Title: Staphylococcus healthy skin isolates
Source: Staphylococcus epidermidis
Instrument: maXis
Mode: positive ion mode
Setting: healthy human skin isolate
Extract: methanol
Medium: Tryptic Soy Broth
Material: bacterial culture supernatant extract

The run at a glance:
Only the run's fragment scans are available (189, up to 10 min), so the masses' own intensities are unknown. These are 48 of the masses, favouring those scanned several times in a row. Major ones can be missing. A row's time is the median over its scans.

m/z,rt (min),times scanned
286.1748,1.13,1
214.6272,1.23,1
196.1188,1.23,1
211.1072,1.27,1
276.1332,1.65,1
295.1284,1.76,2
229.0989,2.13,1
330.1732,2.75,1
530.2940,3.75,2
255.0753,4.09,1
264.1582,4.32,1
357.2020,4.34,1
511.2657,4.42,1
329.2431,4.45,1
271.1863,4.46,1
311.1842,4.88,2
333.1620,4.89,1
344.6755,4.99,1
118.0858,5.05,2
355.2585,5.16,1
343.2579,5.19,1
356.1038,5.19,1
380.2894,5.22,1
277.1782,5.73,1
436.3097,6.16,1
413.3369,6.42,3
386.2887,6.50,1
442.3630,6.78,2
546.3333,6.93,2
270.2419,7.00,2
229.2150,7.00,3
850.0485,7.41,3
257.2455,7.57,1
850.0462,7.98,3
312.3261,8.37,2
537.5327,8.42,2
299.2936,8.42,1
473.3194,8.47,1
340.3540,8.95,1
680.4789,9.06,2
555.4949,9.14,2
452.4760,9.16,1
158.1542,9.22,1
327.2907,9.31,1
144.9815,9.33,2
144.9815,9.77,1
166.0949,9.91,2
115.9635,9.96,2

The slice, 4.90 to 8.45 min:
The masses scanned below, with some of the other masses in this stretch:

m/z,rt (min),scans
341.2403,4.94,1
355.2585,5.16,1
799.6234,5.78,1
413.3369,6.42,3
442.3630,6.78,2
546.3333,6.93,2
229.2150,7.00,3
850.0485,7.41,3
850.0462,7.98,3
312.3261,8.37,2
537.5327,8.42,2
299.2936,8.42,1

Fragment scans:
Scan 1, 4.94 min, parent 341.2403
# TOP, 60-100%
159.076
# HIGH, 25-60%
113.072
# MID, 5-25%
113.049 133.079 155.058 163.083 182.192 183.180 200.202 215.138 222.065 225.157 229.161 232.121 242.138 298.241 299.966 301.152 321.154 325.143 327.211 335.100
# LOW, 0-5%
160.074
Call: Best ion formula, uncertain: C18H33N2O4+. Another ion of the same compound would help confirm this. Confidence 0.76.

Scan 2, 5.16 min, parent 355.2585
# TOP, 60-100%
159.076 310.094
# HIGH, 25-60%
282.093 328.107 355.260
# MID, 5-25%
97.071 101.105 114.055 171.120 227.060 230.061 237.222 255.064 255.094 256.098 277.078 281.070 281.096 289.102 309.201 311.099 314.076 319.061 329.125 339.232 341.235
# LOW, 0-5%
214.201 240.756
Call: Best ion formula, uncertain: C19H35N2O4+. Another ion of the same compound would help confirm this. Much of the strong signal is not assigned to this ion.

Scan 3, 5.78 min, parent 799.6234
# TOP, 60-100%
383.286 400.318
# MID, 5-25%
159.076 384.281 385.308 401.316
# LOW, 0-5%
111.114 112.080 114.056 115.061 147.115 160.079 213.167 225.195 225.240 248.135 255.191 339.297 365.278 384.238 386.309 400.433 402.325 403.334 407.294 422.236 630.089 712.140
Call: Ion C42H83N6O8+, likely [2M+H]+ of C21H41N3O4; structure open. Another ion of the same compound would help confirm this. Confidence 0.78.

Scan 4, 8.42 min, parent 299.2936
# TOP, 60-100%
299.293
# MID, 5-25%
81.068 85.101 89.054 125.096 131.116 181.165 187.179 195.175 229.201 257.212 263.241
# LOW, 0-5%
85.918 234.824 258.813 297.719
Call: Peaks explained: 125.096 C8H13O+, 85.101 C6H13+. Best ion formula, uncertain: C19H39O2+.

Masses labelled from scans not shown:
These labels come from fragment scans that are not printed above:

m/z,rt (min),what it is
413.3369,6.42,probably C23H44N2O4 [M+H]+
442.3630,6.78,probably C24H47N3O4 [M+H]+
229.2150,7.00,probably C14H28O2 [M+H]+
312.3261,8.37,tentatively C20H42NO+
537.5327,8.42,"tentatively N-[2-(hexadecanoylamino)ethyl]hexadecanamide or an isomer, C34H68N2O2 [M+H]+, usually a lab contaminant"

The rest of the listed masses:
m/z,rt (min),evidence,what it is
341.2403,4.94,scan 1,tentatively C18H33N2O4+
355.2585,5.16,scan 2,tentatively C19H35N2O4+ (the spectrum may be mixed)
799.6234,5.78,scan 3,probably C21H41N3O4 [2M+H]+
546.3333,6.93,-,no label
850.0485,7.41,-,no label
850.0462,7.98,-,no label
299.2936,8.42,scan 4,tentatively C19H39O2+